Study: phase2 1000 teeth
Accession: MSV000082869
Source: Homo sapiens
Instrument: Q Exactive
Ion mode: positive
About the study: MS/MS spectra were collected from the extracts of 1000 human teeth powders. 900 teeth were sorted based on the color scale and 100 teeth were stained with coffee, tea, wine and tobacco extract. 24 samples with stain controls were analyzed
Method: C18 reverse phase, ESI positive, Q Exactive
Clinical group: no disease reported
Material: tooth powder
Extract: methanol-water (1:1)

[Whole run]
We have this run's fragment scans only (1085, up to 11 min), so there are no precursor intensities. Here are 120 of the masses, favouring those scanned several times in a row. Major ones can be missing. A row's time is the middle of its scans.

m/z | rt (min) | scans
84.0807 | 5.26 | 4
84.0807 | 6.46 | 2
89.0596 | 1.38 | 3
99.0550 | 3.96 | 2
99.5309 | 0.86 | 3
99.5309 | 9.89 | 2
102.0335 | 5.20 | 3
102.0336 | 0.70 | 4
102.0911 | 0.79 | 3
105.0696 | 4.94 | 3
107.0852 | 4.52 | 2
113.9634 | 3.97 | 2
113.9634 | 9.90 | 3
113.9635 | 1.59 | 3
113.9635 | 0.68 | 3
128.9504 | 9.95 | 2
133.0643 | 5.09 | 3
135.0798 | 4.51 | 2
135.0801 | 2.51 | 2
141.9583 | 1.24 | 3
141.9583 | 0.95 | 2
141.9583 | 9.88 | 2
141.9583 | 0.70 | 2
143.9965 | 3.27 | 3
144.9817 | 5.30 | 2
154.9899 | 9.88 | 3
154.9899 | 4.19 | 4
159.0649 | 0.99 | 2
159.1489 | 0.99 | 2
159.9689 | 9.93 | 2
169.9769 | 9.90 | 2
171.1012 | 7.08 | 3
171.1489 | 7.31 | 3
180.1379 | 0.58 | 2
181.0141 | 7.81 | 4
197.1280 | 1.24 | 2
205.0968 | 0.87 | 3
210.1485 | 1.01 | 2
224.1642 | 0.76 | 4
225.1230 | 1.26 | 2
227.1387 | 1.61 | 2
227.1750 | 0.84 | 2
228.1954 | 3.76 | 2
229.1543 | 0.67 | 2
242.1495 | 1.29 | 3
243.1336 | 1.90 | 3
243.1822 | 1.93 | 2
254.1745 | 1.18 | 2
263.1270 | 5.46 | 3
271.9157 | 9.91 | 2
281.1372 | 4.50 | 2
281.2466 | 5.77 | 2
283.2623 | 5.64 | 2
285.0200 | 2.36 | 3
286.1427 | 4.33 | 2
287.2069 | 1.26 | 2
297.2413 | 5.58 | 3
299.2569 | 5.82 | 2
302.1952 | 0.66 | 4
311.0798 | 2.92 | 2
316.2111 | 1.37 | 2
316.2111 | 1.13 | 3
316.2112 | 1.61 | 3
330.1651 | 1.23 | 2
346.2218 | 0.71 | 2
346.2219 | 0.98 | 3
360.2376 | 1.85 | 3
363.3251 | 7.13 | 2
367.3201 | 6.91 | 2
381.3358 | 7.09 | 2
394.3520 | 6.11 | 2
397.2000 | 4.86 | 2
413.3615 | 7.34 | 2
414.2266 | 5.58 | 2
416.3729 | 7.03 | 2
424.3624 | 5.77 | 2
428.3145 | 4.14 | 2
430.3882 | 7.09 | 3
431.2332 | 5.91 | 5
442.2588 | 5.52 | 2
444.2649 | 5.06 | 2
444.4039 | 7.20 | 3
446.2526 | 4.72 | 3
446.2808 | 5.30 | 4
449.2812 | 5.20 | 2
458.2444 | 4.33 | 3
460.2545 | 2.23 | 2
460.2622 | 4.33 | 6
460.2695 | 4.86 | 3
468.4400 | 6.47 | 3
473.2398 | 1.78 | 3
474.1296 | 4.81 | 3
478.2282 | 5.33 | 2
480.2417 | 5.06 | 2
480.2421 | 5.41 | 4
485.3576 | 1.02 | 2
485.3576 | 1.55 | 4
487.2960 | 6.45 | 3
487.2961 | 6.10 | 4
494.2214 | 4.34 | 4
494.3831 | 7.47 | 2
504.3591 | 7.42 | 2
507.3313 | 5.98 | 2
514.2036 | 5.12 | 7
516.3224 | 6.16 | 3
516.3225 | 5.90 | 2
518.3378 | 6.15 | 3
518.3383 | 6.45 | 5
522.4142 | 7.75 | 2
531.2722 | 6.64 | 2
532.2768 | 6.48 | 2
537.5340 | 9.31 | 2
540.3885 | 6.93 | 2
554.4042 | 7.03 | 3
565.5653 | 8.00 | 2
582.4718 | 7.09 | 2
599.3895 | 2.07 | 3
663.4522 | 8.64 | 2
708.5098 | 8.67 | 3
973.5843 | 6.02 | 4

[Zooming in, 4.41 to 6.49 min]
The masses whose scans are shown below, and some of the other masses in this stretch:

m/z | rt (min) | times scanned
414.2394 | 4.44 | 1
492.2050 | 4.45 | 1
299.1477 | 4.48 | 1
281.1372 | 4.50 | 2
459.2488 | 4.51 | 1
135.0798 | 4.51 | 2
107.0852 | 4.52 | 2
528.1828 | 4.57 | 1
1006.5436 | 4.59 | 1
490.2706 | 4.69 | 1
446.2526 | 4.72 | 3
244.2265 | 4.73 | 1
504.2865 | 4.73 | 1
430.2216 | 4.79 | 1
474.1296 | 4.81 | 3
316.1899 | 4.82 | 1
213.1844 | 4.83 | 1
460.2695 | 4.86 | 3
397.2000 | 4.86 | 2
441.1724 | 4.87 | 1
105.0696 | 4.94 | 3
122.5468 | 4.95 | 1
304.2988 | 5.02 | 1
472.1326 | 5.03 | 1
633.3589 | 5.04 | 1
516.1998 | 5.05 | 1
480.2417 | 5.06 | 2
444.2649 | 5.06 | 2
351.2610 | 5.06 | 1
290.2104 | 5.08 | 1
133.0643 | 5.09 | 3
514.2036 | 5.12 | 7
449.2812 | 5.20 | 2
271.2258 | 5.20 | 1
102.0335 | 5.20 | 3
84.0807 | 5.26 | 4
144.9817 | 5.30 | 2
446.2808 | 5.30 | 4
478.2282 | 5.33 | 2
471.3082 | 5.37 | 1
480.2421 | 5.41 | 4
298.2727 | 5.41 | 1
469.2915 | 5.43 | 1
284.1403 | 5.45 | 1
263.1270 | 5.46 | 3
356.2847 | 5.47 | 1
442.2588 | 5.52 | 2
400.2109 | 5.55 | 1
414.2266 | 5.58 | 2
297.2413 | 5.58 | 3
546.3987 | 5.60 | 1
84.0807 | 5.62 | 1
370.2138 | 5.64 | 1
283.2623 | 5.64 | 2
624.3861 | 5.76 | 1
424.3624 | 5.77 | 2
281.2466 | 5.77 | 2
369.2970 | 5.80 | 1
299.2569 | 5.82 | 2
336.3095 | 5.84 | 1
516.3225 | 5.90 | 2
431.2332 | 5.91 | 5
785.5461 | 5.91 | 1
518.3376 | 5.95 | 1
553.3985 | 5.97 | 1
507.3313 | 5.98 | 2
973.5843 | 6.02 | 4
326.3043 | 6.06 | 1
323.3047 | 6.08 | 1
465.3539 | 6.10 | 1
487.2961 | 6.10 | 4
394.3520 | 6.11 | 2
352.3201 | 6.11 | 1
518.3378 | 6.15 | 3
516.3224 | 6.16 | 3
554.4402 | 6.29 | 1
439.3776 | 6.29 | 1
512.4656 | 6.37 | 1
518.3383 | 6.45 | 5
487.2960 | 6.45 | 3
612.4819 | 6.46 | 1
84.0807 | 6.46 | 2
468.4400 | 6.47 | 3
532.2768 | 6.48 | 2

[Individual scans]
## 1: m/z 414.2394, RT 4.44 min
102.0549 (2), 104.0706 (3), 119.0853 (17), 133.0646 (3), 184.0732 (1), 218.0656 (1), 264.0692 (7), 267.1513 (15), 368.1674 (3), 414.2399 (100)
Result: Fragments with one fitting formula: 119.0853 C9H11+, 104.0706 C4H10NO2+, 102.0549 C4H8NO2+. No confident formula. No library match.

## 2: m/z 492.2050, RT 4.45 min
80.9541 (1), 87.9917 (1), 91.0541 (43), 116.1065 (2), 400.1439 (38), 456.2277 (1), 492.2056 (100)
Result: Fragments with one fitting formula: 91.0541 C7H7+. Commonly read as 91.0541 (benzyl or tropylium), though other structures fit. Candidate ion formulas, none certain: C21H34NO12+, score 0.28. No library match.

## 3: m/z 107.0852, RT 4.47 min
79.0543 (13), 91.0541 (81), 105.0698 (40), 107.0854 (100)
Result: The ion is C8H11+. Estimated probability 1.00.
Annotated peaks:
m/z 79.0543 C6H7+ (C2H4 lost)
m/z 91.0541 C7H7+ (CH4 lost)
m/z 107.0854 precursor

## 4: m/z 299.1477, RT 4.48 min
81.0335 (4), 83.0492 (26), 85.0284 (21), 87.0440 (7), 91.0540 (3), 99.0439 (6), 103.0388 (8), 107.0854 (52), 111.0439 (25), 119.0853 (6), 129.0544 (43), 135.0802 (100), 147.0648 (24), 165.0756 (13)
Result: Ion C15H23O6+, likely [M+H]+ of C15H22O6; structure open. Estimated probability 0.98.
Annotated peaks:
m/z 81.0335 C5H5O+
m/z 83.0492 C5H7O+
m/z 85.0284 C4H5O2+
m/z 87.0440 C4H7O2+
m/z 99.0439 C5H7O2+
m/z 103.0388 C4H7O3+
m/z 107.0854 C8H11+
m/z 111.0439 C6H7O2+
m/z 119.0853 C9H11+
m/z 129.0544 C6H9O3+
m/z 135.0802 C9H11O+
m/z 147.0648 C6H11O4+
m/z 165.0756 C6H13O5+
Chance of each structure for C15H22O6 [M+H]+:
Cc1ccc(C2OCC(O)C(C(O)C(O)CO)O2)cc1C, p=0.11
Cc1ccc(C2OC(CO)C(O)C(C(O)CO)O2)cc1C, p=0.08
Cc1ccc(C2OCC(O)C(C(O)C(O)CO)O2)c(C)c1, p=0.06
something else, p=0.75

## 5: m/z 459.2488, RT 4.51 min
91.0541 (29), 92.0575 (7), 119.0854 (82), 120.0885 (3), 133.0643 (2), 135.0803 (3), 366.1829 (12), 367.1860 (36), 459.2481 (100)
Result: Fragments with one fitting formula: 119.0854 C9H11+, 91.0541 C7H7+. Commonly read as 91.0541 (benzyl or tropylium), though other structures fit. Candidate ion formulas, none certain: C25H35N2O6+, score 0.24. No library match.

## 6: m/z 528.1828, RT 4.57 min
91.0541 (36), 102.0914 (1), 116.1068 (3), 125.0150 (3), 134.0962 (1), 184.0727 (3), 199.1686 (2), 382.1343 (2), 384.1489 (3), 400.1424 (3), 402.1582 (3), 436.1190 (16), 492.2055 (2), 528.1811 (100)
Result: Fragments with one fitting formula: 116.1068 C6H14NO+, 91.0541 C7H7+. Commonly read as 91.0541 (benzyl or tropylium), though other structures fit. No confident formula. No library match.

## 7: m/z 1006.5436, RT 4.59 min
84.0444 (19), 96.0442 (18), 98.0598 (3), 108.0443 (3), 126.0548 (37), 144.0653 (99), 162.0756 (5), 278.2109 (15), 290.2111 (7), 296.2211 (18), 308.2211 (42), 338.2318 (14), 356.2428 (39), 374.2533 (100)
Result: Fragments with one fitting formula: 144.0653 C6H10NO3+, 126.0548 C6H8NO2+, 96.0442 C5H6NO+, 84.0444 C4H6NO+. Commonly read as 84.0444 (glutamate or glutamine fragment), though other structures fit. No confident formula. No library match.

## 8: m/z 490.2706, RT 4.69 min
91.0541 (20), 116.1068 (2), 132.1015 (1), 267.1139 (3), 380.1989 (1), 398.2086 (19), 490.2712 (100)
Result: Fragments with one fitting formula: 132.1015 C6H14NO2+, 116.1068 C6H14NO+, 91.0541 C7H7+. Commonly read as 91.0541 (benzyl or tropylium), though other structures fit. Candidate ion formulas, none certain: C27H41NO5P+, score 0.44. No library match.

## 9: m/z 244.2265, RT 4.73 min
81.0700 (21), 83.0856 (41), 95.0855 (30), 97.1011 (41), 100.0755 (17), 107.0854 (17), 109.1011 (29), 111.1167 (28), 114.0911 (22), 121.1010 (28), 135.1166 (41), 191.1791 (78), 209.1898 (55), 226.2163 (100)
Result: The ion is C14H30NO2+. Estimated probability 1.00.
Annotated peaks:
m/z 81.0700 C6H9+
m/z 83.0856 C6H11+
m/z 95.0855 C7H11+
m/z 97.1011 C7H13+
m/z 100.0755 C5H10NO+
m/z 107.0854 C8H11+
m/z 109.1011 C8H13+
m/z 111.1167 C8H15+
m/z 114.0911 C6H12NO+
m/z 121.1010 C9H13+
m/z 191.1791 C14H23+ (2 H2O + NH3 lost)
m/z 209.1898 C14H25O+ (H2O + NH3 lost)
m/z 226.2163 C14H28NO+ (H2O lost)

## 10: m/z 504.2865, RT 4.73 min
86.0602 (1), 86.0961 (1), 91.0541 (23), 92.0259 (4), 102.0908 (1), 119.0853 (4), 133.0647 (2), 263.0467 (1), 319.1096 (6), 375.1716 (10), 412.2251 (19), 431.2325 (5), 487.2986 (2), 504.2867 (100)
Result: Fragments with one fitting formula: 119.0853 C9H11+, 91.0541 C7H7+. Commonly read as 91.0541 (benzyl or tropylium), though other structures fit. Candidate ion formulas, none certain: C28H43NO5P+, score 0.31. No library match.

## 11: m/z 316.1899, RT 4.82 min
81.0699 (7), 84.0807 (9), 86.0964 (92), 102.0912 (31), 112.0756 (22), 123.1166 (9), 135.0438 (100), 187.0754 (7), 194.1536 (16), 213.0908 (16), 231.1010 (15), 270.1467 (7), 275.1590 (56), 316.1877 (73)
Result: Fragments with one fitting formula: 123.1166 C9H15+, 112.0756 C6H10NO+, 102.0912 C5H12NO+, 86.0964 C5H12N+, 84.0807 C5H10N+, 81.0699 C6H9+. Commonly read as 86.0964 (leucine or isoleucine immonium), though other structures fit. No confident formula. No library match.

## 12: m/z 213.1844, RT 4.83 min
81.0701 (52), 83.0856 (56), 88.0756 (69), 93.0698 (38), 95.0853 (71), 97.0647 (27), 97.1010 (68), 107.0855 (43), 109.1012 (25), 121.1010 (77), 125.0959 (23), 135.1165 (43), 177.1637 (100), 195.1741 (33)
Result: Ion C13H25O2+, likely [M+H]+ of C13H24O2; structure open. Estimated probability 0.88.
Annotated peaks:
m/z 81.0701 C6H9+
m/z 83.0856 C6H11+
m/z 93.0698 C7H9+
m/z 95.0853 C7H11+
m/z 97.0647 C6H9O+
m/z 97.1010 C7H13+
m/z 107.0855 C8H11+
m/z 109.1012 C8H13+
m/z 125.0959 C8H13O+ (C5H12O lost)
m/z 135.1165 C10H15+
m/z 177.1637 C13H21+ (2 H2O lost)
m/z 195.1741 C13H23O+ (H2O lost)

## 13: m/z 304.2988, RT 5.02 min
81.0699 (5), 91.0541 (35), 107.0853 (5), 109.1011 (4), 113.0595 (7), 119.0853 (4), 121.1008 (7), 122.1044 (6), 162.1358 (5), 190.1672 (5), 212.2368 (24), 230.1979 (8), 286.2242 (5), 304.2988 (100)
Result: The ion is C21H38N+. Estimated probability 0.99.
Annotated peaks:
m/z 81.0699 C6H9+
m/z 91.0541 C7H7+
m/z 107.0853 C8H11+
m/z 109.1011 C8H13+
m/z 119.0853 C9H11+
m/z 121.1008 C9H13+
m/z 212.2368 C14H30N+ (C7H8 lost)
m/z 304.2988 precursor

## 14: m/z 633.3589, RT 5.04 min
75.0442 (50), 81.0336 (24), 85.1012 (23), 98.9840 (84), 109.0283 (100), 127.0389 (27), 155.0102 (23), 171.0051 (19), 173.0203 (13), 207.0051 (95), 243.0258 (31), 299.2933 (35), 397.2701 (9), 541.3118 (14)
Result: Fragments with one fitting formula: 127.0389 C6H7O3+, 109.0283 C6H5O2+, 85.1012 C6H13+, 81.0336 C5H5O+, 75.0442 C3H7O2+. Candidate ion formulas, none certain: C33H54NaO10+, score 0.29. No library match.

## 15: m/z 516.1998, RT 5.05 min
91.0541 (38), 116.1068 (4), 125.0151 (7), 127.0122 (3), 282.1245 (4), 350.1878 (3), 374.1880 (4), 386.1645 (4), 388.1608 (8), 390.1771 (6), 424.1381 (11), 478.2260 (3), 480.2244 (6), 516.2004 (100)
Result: Mass differences fit HCl to 480.2244. Fragments with one fitting formula: 116.1068 C6H14NO+, 91.0541 C7H7+. Commonly read as 91.0541 (benzyl or tropylium), though other structures fit. No confident formula. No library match.

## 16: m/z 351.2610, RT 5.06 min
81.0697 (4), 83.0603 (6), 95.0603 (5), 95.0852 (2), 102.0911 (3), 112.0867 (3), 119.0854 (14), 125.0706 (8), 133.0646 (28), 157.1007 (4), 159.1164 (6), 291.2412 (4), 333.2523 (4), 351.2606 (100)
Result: Ion formula probably C18H36N2NaO3+. Another ion of the same compound would help confirm this. Estimated probability 0.72.
Annotated peaks:
m/z 81.0697 C6H9+
m/z 83.0603 C4H7N2+
m/z 95.0603 C5H7N2+
m/z 95.0852 C7H11+
m/z 102.0911 C5H12NO+
m/z 119.0854 C9H11+
m/z 125.0706 C6H9N2O+
m/z 133.0646 C9H9O+
m/z 157.1007 C12H13+
m/z 159.1164 C12H15+
m/z 291.2412 C16H32N2NaO+ (C2H4O2 lost)
m/z 351.2606 precursor

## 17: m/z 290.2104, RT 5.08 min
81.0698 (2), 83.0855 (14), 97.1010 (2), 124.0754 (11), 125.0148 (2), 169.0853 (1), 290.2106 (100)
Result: [M+H]+ of C18H27NO2, probably Acoltremon, COc1ccc(NC(=O)C2CC(C)CCC2C(C)C)cc1. Estimated probability 0.85.
Annotated peaks:
m/z 81.0698 C6H9+
m/z 83.0855 C6H11+
m/z 97.1010 C7H13+
m/z 124.0754 C7H10NO+
m/z 290.2106 precursor
Chance of each structure for C18H27NO2 [M+H]+:
Acoltremon, COc1ccc(NC(=O)C2CC(C)CCC2C(C)C)cc1, p=0.85
something else, p=0.15

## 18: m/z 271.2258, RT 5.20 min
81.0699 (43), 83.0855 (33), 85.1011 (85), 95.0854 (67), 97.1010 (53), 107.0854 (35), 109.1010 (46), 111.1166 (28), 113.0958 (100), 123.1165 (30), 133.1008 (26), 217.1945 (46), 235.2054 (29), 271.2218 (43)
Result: Ion C16H31O3+, likely [M+H]+ of C16H30O3; structure open. Estimated probability 0.90.
Annotated peaks:
m/z 81.0699 C6H9+
m/z 83.0855 C6H11+
m/z 85.1011 C6H13+
m/z 95.0854 C7H11+
m/z 97.1010 C7H13+
m/z 107.0854 C8H11+
m/z 109.1010 C8H13+
m/z 111.1166 C8H15+
m/z 113.0958 C7H13O+
m/z 123.1165 C9H15+
m/z 133.1008 C10H13+
m/z 217.1945 C16H25+ (3 H2O lost)
m/z 235.2054 C16H27O+ (2 H2O lost)

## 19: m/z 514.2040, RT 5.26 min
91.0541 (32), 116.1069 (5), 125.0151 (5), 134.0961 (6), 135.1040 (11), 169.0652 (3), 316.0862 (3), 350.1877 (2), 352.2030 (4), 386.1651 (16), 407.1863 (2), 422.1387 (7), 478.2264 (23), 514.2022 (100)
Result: The ion is C25H33NNaO9+. Another ion of the same compound would help confirm this. Estimated probability 0.91.
Annotated peaks:
m/z 91.0541 C7H7+
m/z 116.1069 C6H14NO+
m/z 134.0961 C9H12N+
m/z 135.1040 C9H13N+•
m/z 169.0652 C12H9O+
m/z 514.2022 precursor

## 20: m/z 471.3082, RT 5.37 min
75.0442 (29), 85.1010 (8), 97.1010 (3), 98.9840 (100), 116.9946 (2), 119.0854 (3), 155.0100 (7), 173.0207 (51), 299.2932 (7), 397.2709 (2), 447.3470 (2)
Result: A weak lead: LPG O-16:0, C22H47O8P, [M+H]+. Estimated probability 0.68.
Annotated peaks:
m/z 75.0442 C3H7O2+
m/z 85.1010 C6H13+
m/z 98.9840 H4O4P+
m/z 155.0100 C3H8O5P+
m/z 173.0207 C3H10O6P+
m/z 299.2932 C19H39O2+

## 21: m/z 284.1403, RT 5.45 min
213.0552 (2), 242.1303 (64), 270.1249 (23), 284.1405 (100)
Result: Ion formula probably C15H23ClNO2+. Estimated probability 0.78.
Annotated peaks:
m/z 242.1303 C13H21ClNO+ (C2H2O lost)
m/z 270.1249 C14H21ClNO2+ (CH2 lost)
m/z 284.1405 precursor

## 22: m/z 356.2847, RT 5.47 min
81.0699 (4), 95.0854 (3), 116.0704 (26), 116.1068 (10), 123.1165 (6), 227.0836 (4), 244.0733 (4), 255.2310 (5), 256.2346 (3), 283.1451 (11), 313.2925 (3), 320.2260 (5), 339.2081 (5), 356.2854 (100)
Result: Fragments with one fitting formula: 123.1165 C9H15+, 116.1068 C6H14NO+, 116.0704 C5H10NO2+, 95.0854 C7H11+, 81.0699 C6H9+. No confident formula. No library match.

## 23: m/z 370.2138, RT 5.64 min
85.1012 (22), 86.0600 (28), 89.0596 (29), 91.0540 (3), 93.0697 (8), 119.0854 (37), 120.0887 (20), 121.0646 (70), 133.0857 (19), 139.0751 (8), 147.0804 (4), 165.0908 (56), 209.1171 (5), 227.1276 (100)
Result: Fragments with one fitting formula: 133.0857 C6H13O3+, 121.0646 C8H9O+, 119.0854 C9H11+, 93.0697 C7H9+, 89.0596 C4H9O2+, 86.0600 C4H8NO+, 85.1012 C6H13+. Commonly read as 133.0857 (polyethylene glycol unit), 89.0596 (polyethylene glycol unit), though other structures fit. No confident formula. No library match.

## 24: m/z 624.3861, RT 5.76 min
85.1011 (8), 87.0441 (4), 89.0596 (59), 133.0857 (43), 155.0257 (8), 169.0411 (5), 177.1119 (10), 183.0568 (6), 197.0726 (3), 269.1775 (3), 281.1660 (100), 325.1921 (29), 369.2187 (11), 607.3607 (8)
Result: Candidate ion formulas, none certain: C30H59NO10P+, score 0.87. Under C30H59NO10P+: fragments: 607.3607 C30H56O10P+, 325.1921 C18H30O3P+, 177.1119 C8H17O4+, 133.0857 C6H13O3+, 89.0596 C4H9O2+, 87.0441 C4H7O2+, 85.1011 C6H13+. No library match.

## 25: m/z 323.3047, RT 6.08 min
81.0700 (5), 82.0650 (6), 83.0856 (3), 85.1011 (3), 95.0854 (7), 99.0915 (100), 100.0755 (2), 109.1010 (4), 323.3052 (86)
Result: Ion formula probably C20H39N2O+. Estimated probability 0.84.
Annotated peaks:
m/z 81.0700 C6H9+
m/z 82.0650 C5H8N+
m/z 95.0854 C7H11+
m/z 99.0915 C5H11N2+
m/z 323.3052 precursor

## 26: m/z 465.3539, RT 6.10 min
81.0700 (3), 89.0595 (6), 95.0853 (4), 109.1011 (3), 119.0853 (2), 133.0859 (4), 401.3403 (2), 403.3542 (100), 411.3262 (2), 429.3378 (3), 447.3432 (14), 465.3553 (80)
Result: Ion C26H50NaO5+, likely [M+Na]+ of C26H50O5; structure open. Estimated probability 0.94.
Annotated peaks:
m/z 403.3542 C25H48NaO2+ (CH2O3 lost)
m/z 447.3432 C26H48NaO4+ (H2O lost)
m/z 465.3553 precursor

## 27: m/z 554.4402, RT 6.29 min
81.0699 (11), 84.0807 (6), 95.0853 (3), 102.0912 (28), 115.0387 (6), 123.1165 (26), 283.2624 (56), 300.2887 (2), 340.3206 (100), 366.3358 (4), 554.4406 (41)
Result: The ion is C32H60NO6+. Estimated probability 0.96. Class: Fatty Acyls.
Annotated peaks:
m/z 81.0699 C6H9+
m/z 84.0807 C5H10N+
m/z 102.0912 C5H12NO+
m/z 115.0387 C5H7O3+
m/z 123.1165 C9H15+
m/z 283.2624 C18H35O2+
m/z 340.3206 C21H42NO2+
m/z 366.3358 C23H44NO2+
m/z 554.4406 precursor

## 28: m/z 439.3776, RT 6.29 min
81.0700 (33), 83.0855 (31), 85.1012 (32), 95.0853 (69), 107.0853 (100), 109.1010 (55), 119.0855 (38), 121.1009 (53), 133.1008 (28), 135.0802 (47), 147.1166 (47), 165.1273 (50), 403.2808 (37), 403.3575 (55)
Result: The ion is C27H51O4+. Estimated probability 0.99.
Annotated peaks:
m/z 81.0700 C6H9+
m/z 83.0855 C6H11+
m/z 85.1012 C6H13+
m/z 95.0853 C7H11+
m/z 107.0853 C8H11+
m/z 109.1010 C8H13+
m/z 119.0855 C9H11+
m/z 121.1009 C9H13+
m/z 133.1008 C10H13+
m/z 135.0802 C9H11O+
m/z 147.1166 C11H15+
m/z 165.1273 C11H17O+
m/z 403.3575 C27H47O2+ (2 H2O lost)

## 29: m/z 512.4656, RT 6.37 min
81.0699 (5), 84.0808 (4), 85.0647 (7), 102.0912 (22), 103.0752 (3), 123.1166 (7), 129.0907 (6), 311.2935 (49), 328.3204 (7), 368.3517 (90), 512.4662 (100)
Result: The ion is C31H62NO4+. Estimated probability 0.97. Class: Fatty Acyls.
Annotated peaks:
m/z 81.0699 C6H9+
m/z 84.0808 C5H10N+
m/z 85.0647 C5H9O+
m/z 102.0912 C5H12NO+
m/z 123.1166 C9H15+
m/z 129.0907 C7H13O2+
m/z 311.2935 C20H39O2+
m/z 328.3204 C20H42NO2+
m/z 368.3517 C23H46NO2+
m/z 512.4662 precursor

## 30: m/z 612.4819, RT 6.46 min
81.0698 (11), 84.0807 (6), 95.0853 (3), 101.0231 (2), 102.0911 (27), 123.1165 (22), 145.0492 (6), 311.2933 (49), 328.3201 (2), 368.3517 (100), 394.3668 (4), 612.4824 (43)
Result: Ion formula probably C35H66NO7+. Estimated probability 0.62.
Annotated peaks:
m/z 81.0698 C6H9+
m/z 84.0807 C5H10N+
m/z 102.0911 C5H12NO+
m/z 123.1165 C9H15+
m/z 145.0492 C6H9O4+
m/z 311.2933 C20H39O2+
m/z 368.3517 C23H46NO2+
m/z 394.3668 C25H48NO2+
m/z 612.4824 precursor

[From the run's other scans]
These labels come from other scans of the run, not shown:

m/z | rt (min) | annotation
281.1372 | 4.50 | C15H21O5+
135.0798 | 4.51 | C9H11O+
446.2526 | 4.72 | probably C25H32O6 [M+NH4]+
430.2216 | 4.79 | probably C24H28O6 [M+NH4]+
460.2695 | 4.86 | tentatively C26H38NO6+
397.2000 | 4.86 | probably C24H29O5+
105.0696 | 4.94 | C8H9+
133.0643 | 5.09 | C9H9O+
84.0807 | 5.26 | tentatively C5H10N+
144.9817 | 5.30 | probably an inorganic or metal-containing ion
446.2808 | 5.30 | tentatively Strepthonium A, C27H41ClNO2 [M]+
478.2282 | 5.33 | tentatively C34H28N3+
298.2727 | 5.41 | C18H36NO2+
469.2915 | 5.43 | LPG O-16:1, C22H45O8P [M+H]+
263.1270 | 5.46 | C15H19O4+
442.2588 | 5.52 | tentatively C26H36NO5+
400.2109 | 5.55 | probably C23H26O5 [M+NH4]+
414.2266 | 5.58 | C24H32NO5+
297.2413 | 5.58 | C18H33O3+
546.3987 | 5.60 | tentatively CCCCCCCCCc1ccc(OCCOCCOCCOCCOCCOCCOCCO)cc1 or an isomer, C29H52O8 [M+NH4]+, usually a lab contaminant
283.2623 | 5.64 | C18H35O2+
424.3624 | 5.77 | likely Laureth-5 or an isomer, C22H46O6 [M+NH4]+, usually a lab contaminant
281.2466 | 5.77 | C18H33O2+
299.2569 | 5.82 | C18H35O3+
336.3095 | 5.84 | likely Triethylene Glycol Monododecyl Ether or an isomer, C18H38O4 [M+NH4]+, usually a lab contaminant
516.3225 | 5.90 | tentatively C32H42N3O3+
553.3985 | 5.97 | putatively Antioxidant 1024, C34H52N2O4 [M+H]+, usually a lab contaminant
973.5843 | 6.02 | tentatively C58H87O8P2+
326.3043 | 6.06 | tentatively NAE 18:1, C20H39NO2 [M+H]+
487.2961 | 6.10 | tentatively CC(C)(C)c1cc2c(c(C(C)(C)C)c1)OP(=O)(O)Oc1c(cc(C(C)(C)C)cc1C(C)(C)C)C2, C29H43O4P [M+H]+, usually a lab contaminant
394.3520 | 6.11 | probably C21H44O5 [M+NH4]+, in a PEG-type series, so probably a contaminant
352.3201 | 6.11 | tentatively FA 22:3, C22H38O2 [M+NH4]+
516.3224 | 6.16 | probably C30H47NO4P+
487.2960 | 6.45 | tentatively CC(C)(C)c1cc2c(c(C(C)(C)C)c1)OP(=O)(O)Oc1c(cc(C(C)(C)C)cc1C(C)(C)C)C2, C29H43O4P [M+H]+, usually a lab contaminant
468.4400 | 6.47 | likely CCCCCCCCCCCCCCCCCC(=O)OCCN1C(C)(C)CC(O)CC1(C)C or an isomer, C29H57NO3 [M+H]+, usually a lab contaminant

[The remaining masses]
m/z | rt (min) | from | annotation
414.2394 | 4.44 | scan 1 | unknown
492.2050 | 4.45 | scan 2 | unknown
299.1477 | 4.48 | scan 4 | probably C15H22O6 [M+H]+
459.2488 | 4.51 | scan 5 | unknown
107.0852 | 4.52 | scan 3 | C8H11+
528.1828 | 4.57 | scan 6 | unknown
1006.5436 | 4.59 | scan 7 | unknown
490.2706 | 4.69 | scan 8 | unknown
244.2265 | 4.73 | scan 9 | C14H30NO2+
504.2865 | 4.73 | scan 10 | unknown
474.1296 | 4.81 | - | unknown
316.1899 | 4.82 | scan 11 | unknown
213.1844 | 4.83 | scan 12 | probably C13H24O2 [M+H]+
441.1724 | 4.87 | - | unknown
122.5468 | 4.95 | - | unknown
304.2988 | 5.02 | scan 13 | C21H38N+
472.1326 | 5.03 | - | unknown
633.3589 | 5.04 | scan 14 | unknown
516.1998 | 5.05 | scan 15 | unknown
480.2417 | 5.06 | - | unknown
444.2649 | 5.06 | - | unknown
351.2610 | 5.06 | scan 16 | tentatively C18H36N2NaO3+
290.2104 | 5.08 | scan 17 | likely Acoltremon, C18H27NO2 [M+H]+
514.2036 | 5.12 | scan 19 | probably C25H33NNaO9+
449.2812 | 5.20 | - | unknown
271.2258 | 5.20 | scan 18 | probably C16H30O3 [M+H]+
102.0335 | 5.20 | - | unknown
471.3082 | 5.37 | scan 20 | tentatively LPG O-16:0, C22H47O8P [M+H]+
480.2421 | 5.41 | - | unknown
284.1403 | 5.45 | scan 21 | tentatively C15H23ClNO2+
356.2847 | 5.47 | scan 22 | unknown
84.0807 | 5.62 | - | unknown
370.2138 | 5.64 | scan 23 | unknown
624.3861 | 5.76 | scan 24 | unknown
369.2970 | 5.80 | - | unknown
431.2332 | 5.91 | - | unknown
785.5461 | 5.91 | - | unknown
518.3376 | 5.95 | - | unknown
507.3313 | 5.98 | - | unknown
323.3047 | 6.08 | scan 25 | tentatively C20H39N2O+
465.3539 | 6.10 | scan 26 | probably C26H50O5 [M+Na]+
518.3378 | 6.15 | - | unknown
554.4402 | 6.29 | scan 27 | C32H60NO6+
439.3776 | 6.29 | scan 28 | C27H51O4+
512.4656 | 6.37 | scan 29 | C31H62NO4+
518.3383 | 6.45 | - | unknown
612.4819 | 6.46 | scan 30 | tentatively C35H66NO7+
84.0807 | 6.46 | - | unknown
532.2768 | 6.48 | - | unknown